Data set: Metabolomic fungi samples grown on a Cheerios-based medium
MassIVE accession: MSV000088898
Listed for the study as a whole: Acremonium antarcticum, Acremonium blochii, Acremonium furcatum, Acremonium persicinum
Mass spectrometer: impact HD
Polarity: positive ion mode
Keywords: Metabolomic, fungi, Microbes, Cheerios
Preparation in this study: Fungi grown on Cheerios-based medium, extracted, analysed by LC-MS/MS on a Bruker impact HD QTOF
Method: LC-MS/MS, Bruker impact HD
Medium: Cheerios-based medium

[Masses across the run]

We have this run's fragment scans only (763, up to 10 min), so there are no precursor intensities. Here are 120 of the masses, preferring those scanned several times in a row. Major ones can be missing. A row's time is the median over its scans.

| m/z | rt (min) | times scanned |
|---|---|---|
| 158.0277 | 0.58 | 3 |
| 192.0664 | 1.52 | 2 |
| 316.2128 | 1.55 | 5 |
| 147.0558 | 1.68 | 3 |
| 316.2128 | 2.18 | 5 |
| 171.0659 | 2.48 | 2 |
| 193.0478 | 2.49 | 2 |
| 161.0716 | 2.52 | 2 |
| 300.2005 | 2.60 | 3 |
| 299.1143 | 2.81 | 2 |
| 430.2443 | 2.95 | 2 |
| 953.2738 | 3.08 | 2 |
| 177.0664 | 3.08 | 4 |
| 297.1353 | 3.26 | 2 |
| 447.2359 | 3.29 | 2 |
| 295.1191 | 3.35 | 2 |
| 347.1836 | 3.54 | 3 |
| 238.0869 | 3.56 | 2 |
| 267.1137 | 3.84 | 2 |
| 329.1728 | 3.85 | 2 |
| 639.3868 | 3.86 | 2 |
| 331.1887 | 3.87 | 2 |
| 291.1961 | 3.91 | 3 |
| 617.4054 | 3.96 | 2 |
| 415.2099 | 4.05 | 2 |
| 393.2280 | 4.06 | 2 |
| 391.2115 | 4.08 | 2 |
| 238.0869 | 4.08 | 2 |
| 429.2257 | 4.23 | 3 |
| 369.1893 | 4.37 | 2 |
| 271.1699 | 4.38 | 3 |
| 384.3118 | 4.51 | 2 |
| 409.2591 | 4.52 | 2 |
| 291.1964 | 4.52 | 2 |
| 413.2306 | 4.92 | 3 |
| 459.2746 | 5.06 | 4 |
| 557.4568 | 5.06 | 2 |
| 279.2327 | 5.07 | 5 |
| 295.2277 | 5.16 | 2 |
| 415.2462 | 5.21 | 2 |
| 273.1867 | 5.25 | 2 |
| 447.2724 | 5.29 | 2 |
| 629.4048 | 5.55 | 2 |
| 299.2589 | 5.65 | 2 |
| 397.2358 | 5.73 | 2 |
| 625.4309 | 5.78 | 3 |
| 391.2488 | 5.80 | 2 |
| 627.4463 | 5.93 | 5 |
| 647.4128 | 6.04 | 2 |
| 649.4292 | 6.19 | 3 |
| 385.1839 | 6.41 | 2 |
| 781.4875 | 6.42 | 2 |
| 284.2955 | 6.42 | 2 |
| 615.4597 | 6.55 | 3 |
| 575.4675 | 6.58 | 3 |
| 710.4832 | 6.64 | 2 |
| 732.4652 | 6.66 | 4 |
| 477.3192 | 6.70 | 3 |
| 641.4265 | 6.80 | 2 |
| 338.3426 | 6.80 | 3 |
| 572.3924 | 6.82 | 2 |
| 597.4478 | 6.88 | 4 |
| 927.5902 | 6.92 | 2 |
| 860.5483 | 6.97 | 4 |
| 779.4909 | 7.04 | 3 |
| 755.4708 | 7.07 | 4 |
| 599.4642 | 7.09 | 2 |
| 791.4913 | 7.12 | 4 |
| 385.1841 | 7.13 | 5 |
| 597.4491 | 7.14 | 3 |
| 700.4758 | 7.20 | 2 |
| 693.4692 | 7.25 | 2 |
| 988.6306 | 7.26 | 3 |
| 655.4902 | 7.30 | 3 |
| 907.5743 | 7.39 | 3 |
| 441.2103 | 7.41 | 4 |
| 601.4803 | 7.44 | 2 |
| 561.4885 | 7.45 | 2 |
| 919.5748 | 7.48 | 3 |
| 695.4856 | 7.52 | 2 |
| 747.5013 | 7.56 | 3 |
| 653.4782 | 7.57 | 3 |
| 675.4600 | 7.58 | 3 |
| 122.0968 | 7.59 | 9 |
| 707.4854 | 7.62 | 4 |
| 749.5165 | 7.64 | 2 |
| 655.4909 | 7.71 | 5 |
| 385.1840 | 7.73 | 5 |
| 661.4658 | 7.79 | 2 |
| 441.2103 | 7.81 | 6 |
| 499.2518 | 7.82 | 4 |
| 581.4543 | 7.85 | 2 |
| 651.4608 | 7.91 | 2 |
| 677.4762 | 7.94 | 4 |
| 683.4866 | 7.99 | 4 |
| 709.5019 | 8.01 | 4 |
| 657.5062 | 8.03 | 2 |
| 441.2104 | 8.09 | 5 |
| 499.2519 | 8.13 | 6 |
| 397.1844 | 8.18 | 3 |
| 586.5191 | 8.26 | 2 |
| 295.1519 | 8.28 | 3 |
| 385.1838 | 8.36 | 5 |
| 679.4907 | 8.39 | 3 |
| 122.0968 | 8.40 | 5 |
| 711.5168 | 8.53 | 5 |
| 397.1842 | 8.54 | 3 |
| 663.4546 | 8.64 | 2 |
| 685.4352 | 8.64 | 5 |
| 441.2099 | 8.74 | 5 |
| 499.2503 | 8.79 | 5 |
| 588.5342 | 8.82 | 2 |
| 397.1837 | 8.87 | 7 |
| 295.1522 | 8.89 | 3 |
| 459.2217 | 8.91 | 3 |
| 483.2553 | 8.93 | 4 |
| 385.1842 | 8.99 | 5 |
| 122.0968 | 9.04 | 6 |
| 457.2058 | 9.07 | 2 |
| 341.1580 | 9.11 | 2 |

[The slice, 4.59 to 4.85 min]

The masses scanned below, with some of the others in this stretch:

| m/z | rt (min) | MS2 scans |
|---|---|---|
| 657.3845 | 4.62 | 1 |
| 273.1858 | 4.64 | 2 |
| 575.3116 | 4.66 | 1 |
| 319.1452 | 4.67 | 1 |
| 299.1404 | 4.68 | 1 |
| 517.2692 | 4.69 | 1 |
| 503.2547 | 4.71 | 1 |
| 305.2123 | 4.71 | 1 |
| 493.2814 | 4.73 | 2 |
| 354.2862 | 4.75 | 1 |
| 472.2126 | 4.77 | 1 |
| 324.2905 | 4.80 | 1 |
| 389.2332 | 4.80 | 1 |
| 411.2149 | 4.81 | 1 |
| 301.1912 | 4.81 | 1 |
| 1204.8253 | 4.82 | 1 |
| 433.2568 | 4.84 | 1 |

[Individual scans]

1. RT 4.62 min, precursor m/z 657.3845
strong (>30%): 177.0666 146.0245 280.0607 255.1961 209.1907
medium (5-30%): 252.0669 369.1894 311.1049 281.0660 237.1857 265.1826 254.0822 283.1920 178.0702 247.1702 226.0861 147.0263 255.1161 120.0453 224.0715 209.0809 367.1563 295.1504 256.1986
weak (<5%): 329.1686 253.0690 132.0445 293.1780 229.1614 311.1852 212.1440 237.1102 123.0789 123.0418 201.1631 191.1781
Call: Ion formula probably C34H57O12+. This scan alone may not settle the call. Some main peaks are unassigned, so the spectrum may be mixed.

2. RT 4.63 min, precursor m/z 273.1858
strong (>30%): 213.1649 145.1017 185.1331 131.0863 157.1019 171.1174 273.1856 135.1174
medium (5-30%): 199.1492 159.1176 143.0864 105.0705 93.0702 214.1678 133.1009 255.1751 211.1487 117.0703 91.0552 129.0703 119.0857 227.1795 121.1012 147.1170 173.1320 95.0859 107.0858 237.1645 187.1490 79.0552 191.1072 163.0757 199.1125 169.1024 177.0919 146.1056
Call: The ion is C18H25O2+. Confidence 1.00.
Fragment ions: 79.0552 C6H7+ | 91.0552 C7H7+ | 93.0702 C7H9+ | 95.0859 C7H11+ | 105.0705 C8H9+ | 107.0858 C8H11+ | 117.0703 C9H9+ | 119.0857 C9H11+ | 121.1012 C9H13+ | 129.0703 C10H9+ | 131.0863 C10H11+ | 133.1009 C10H13+ | 135.1174 C10H15+ | 143.0864 C11H11+ | 145.1017 C11H13+ | 147.1170 C11H15+ | 157.1019 C12H13+ | 159.1176 C12H15+ | 163.0757 C10H11O2+ | 169.1024 C13H13+ | 171.1174 C13H15+ | 177.0919 C11H13O2+ (C7H12 lost) | 185.1331 C14H17+ (C4H8O2 lost) | 187.1490 C14H19+ (C4H6O2 lost) | 191.1072 C12H15O2+ (C6H10 lost) | 199.1125 C14H15O+ (C4H10O lost) | 199.1492 C15H19+ (C3H6O2 lost) | 211.1487 C16H19+ (C2H6O2 lost) | 213.1649 C16H21+ (C2H4O2 lost) | 227.1795 C17H23+ (CH2O2 lost) | 237.1645 C18H21+ (2 H2O lost) | 255.1751 C18H23O+ (H2O lost) | 273.1856 precursor

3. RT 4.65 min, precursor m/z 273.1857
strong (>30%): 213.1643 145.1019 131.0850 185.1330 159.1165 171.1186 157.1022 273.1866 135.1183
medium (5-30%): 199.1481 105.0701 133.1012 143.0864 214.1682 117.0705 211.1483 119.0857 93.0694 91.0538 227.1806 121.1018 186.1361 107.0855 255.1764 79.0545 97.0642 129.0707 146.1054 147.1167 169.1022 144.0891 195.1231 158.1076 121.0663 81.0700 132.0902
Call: The ion is C18H25O2+. Confidence 1.00.
Candidates for C18H24O2 [M+H]+, with the chance of each: CC1(CC(=O)O)CCCC2(C)c3ccccc3CCC12 (in silico) 0.09 | COC(=O)C1(C)CCCC2(C)c3ccccc3CCC12 0.04 | Cc1ccc2c(c1)C1(C)CCCC(C)(C(=O)O)C1CC2 0.03 | other 0.84
Fragment ions: 79.0545 C6H7+ | 81.0700 C6H9+ | 91.0538 C7H7+ | 93.0694 C7H9+ | 97.0642 C6H9O+ | 105.0701 C8H9+ | 107.0855 C8H11+ | 117.0705 C9H9+ | 119.0857 C9H11+ | 121.1018 C9H13+ | 129.0707 C10H9+ | 131.0850 C10H11+ | 133.1012 C10H13+ | 143.0864 C11H11+ | 145.1019 C11H13+ | 147.1167 C11H15+ | 157.1022 C12H13+ | 159.1165 C12H15+ | 169.1022 C13H13+ | 185.1330 C14H17+ (C4H8O2 lost) | 199.1481 C15H19+ (C3H6O2 lost) | 211.1483 C16H19+ (C2H6O2 lost) | 213.1643 C16H21+ (C2H4O2 lost) | 227.1806 C17H23+ (CH2O2 lost) | 273.1866 precursor

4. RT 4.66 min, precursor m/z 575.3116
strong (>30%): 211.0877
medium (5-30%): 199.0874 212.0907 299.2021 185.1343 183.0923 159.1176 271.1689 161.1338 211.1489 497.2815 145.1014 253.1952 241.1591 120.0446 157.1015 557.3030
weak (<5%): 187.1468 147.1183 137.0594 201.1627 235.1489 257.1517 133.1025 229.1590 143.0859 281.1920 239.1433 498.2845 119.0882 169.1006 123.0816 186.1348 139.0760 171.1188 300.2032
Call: Likely formula C34H42N2O6 ([M+H]+, ion C34H43N2O6+). Confidence 0.96. Likely class: Naphthofurans.
Fragment ions: 120.0446 C7H6NO+ | 137.0594 C8H9O2+ | 145.1014 C11H13+ | 147.1183 C11H15+ | 157.1015 C12H13+ | 159.1176 C12H15+ | 161.1338 C12H17+ | 183.0923 C12H11N2+ | 199.0874 C12H11N2O+ | 211.0877 C13H11N2O+ | 211.1489 C16H19+ | 235.1489 C18H19+ | 241.1591 C17H21O+ | 253.1952 C19H25+ | 299.2021 C20H27O2+ | 497.2815 C32H37N2O3+ (C2H6O3 lost) | 557.3030 C34H41N2O5+ (H2O lost)

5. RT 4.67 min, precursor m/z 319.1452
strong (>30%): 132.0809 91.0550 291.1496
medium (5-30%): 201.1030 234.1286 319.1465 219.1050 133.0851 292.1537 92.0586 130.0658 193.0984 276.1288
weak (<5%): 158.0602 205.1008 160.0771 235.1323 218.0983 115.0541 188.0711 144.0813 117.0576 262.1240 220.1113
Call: Likely formula C20H18N2O2 ([M+H]+, ion C20H19N2O2+). Confidence 0.97. Likely class: Diazines.
Candidates for C20H18N2O2 [M+H]+, with the chance of each: 3,6-dibenzylidene-1,4-dimethylpiperazine-2,5-dione, Cn1c(=O)c(=Cc2ccccc2)n(C)c(=O)c1=Cc1ccccc1 0.48 | other 0.52
Fragment ions: 91.0550 C7H7+ | 130.0658 C9H8N+ | 132.0809 C9H10N+ | 158.0602 C10H8NO+ | 193.0984 C10H13N2O2+ | 201.1030 C12H13N2O+ | 219.1050 C16H13N+• | 234.1286 C17H16N+ (C3H3NO2 lost) | 291.1496 C19H19N2O+ (CO lost) | 319.1465 precursor

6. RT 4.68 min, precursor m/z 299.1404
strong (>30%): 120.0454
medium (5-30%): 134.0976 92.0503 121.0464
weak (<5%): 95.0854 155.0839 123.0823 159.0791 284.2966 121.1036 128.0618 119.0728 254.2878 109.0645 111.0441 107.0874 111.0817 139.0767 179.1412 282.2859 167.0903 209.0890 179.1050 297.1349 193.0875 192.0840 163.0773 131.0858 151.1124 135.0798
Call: Likely formula C17H18N2O3 ([M+H]+, ion C17H19N2O3+). Confidence 0.80.
Fragment ions: 92.0503 C6H6N+ | 95.0854 C7H11+ | 120.0454 C7H6NO+ | 134.0976 C9H12N+

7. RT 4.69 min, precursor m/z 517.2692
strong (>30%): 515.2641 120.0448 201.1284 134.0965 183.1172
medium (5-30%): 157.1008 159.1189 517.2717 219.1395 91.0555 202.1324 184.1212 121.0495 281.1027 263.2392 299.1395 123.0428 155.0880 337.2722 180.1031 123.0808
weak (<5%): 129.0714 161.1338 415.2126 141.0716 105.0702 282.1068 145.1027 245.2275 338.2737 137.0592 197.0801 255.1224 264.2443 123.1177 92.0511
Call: By mass alone: 134.0965 C9H12N+, 123.0808 C8H11O+. No confident formula. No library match.

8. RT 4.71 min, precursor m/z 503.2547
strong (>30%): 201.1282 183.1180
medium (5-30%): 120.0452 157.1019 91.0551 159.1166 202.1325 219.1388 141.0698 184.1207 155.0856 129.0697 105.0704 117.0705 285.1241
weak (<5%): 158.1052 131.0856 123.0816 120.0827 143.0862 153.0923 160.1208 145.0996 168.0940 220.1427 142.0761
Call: By mass alone: 157.1019 C12H13+, 155.0856 C12H11+, 141.0698 C11H9+, 129.0697 C10H9+, 117.0705 C9H9+, 105.0704 C8H9+, 91.0551 C7H7+. Commonly read as 91.0551 (benzyl or tropylium), though other structures fit. Tentative formulas, best first: C30H35N2O5+ 0.33. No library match.

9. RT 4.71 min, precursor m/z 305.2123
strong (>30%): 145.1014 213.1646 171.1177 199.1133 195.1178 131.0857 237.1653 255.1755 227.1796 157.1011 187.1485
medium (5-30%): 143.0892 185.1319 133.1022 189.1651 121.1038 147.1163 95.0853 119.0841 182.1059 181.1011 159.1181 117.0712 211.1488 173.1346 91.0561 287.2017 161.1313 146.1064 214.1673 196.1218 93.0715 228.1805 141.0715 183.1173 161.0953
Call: The ion is C19H29O3+. Confidence 1.00.
Fragment ions: 95.0853 C7H11+ | 117.0712 C9H9+ | 131.0857 C10H11+ | 133.1022 C10H13+ | 145.1014 C11H13+ | 147.1163 C11H15+ | 157.1011 C12H13+ | 159.1181 C12H15+ | 171.1177 C13H15+ | 187.1485 C14H19+ | 189.1651 C14H21+ | 211.1488 C16H19+ | 213.1646 C16H21+ (C3H8O3 lost) | 227.1796 C17H23+ (C2H6O3 lost) | 237.1653 C18H21+ | 255.1755 C18H23O+ | 287.2017 C19H27O2+ (H2O lost)

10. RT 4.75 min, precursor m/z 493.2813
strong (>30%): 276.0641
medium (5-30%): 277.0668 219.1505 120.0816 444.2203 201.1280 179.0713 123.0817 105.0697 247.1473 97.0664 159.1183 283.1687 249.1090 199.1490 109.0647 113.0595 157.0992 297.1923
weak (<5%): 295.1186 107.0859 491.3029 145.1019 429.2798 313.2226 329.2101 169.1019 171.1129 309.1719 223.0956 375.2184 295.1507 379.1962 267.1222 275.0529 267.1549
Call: By mass alone: 120.0816 C8H10N+, 105.0697 C8H9+. No confident formula. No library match.

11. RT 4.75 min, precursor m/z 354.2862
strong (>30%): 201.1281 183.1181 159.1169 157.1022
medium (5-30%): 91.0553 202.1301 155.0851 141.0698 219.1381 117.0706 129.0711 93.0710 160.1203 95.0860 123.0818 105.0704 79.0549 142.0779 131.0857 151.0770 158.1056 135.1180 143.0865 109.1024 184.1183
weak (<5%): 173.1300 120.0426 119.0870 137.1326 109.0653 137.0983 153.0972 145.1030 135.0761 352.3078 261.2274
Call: By mass alone: 159.1169 C12H15+, 143.0865 C11H11+, 141.0698 C11H9+, 131.0857 C10H11+, 117.0706 C9H9+, 105.0704 C8H9+, 95.0860 C7H11+, 79.0549 C6H7+. No confident formula. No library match.

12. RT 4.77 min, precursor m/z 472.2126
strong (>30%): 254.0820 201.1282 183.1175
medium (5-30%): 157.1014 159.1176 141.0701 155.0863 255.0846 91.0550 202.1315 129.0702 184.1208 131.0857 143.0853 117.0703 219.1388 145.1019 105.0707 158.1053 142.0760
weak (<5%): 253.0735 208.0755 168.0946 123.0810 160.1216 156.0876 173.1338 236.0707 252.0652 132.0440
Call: By mass alone: 159.1176 C12H15+, 157.1014 C12H13+, 155.0863 C12H11+, 145.1019 C11H13+, 143.0853 C11H11+, 141.0701 C11H9+, 131.0857 C10H11+, 129.0702 C10H9+, 117.0703 C9H9+, 105.0707 C8H9+, 91.0550 C7H7+. Tentative formulas, best first: C21H34N3O7S+ 0.33. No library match.

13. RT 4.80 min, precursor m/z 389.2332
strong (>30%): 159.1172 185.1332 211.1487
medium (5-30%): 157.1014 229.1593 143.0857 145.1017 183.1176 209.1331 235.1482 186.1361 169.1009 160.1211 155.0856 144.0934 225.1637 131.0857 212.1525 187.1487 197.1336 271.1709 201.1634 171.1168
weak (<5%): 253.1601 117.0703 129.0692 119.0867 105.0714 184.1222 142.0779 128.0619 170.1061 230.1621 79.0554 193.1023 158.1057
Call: Likely formula C23H32O5 ([M+H]+, ion C23H33O5+). Confidence 0.84.
Candidates, with the chance of each: CC(CCO)C(=O)OC1CCC=C2C=CC(C)C(CCC3CC(O)CC(=O)O3)C21 as [M+H-H2O]+ 0.16 | CC=C(C)C(=O)OC1CCC=C2C=CC(C)C(CCC3CC(O)CC(=O)O3)C21 as [M+H]+ (in silico) 0.13 | CC1C=C2C=CC(C)C(CCC3CC(O)CC(=O)O3)C2C(OC(=O)C2CC2)C1 as [M+H]+ 0.03 | other 0.68
Fragment ions: 117.0703 C9H9+ | 131.0857 C10H11+ | 143.0857 C11H11+ | 145.1017 C11H13+ | 155.0856 C12H11+ | 157.1014 C12H13+ | 159.1172 C12H15+ | 169.1009 C13H13+ | 171.1168 C13H15+ | 183.1176 C14H15+ | 185.1332 C14H17+ | 187.1487 C14H19+ | 197.1336 C15H17+ | 209.1331 C16H17+ | 211.1487 C16H19+ | 225.1637 C17H21+ | 229.1593 C16H21O+ | 253.1601 C18H21O+ | 271.1709 C18H23O2+

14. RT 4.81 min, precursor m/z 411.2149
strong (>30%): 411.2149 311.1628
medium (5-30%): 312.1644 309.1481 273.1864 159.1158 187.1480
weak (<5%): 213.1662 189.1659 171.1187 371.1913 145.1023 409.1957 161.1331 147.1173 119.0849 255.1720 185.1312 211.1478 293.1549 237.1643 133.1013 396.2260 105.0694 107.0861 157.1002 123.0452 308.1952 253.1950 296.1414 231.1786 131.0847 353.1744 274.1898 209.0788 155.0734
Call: Elutes with scan 13, and the two masses fit one molecule, C23H32O5, as [M+H]+ there and [M+Na]+ here. The ion is then C23H32NaO5+.
Fragment ions: 145.1023 C11H13+ | 147.1173 C11H15+ | 161.1331 C12H17+ | 187.1480 C14H19+ | 237.1643 C18H21+ | 255.1720 C16H24NaO+ | 273.1864 C18H25O2+ | 293.1549 C20H21O2+ | 309.1481 C18H22NaO3+ | 311.1628 C18H24NaO3+ | 411.2149 precursor

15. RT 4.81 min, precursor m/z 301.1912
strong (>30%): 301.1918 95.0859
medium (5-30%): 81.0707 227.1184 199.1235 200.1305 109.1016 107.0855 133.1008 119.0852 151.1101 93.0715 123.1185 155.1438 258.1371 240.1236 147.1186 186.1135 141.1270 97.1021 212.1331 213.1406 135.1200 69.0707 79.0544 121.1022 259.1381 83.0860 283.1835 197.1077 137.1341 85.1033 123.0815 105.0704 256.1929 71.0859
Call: Ion formula probably C18H25N2O2+. This scan alone may not settle the call. Confidence 0.76.
Fragment ions: 69.0707 C5H9+ | 71.0859 C5H11+ | 79.0544 C6H7+ | 81.0707 C6H9+ | 83.0860 C6H11+ | 95.0859 C7H11+ | 97.1021 C7H13+ | 105.0704 C8H9+ | 107.0855 C8H11+ | 109.1016 C8H13+ | 119.0852 C9H11+ | 121.1022 C9H13+ | 123.0815 C8H11O+ | 133.1008 C10H13+ | 141.1270 C9H17O+ | 155.1438 C10H19O+ | 197.1077 C13H13N2+ | 199.1235 C13H15N2+ | 227.1184 C14H15N2O+ (C4H10O lost) | 258.1371 C15H18N2O2+• | 301.1918 precursor

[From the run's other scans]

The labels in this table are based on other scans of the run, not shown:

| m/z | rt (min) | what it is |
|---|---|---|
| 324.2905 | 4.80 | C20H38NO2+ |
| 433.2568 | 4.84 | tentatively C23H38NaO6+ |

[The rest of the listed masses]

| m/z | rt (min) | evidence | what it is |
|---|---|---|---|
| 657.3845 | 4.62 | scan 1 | tentatively C34H57O12+ (the spectrum may be mixed) |
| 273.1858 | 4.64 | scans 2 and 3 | C18H25O2+ |
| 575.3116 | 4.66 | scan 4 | probably C34H42N2O6 [M+H]+ |
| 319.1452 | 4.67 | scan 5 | probably C20H18N2O2 [M+H]+ |
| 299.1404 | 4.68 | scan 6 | probably C17H18N2O3 [M+H]+ |
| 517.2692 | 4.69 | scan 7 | unknown |
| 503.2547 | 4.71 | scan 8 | unknown |
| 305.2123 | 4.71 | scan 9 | C19H29O3+ |
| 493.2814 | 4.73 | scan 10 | unknown |
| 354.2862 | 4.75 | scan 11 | unknown |
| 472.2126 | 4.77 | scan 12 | unknown |
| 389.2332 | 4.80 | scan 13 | probably C23H32O5 [M+H]+ |
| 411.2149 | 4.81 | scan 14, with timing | probably [M+Na]+ of the molecule that gives 389.2332 (C23H32O5) |
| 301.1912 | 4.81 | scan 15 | tentatively C18H25N2O2+ |
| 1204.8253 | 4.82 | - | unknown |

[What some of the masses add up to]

- At 4.80 min, 2 masses probably come from one molecule, C23H32O5: 389.2332 [M+H]+ and 411.2149 [M+Na]+.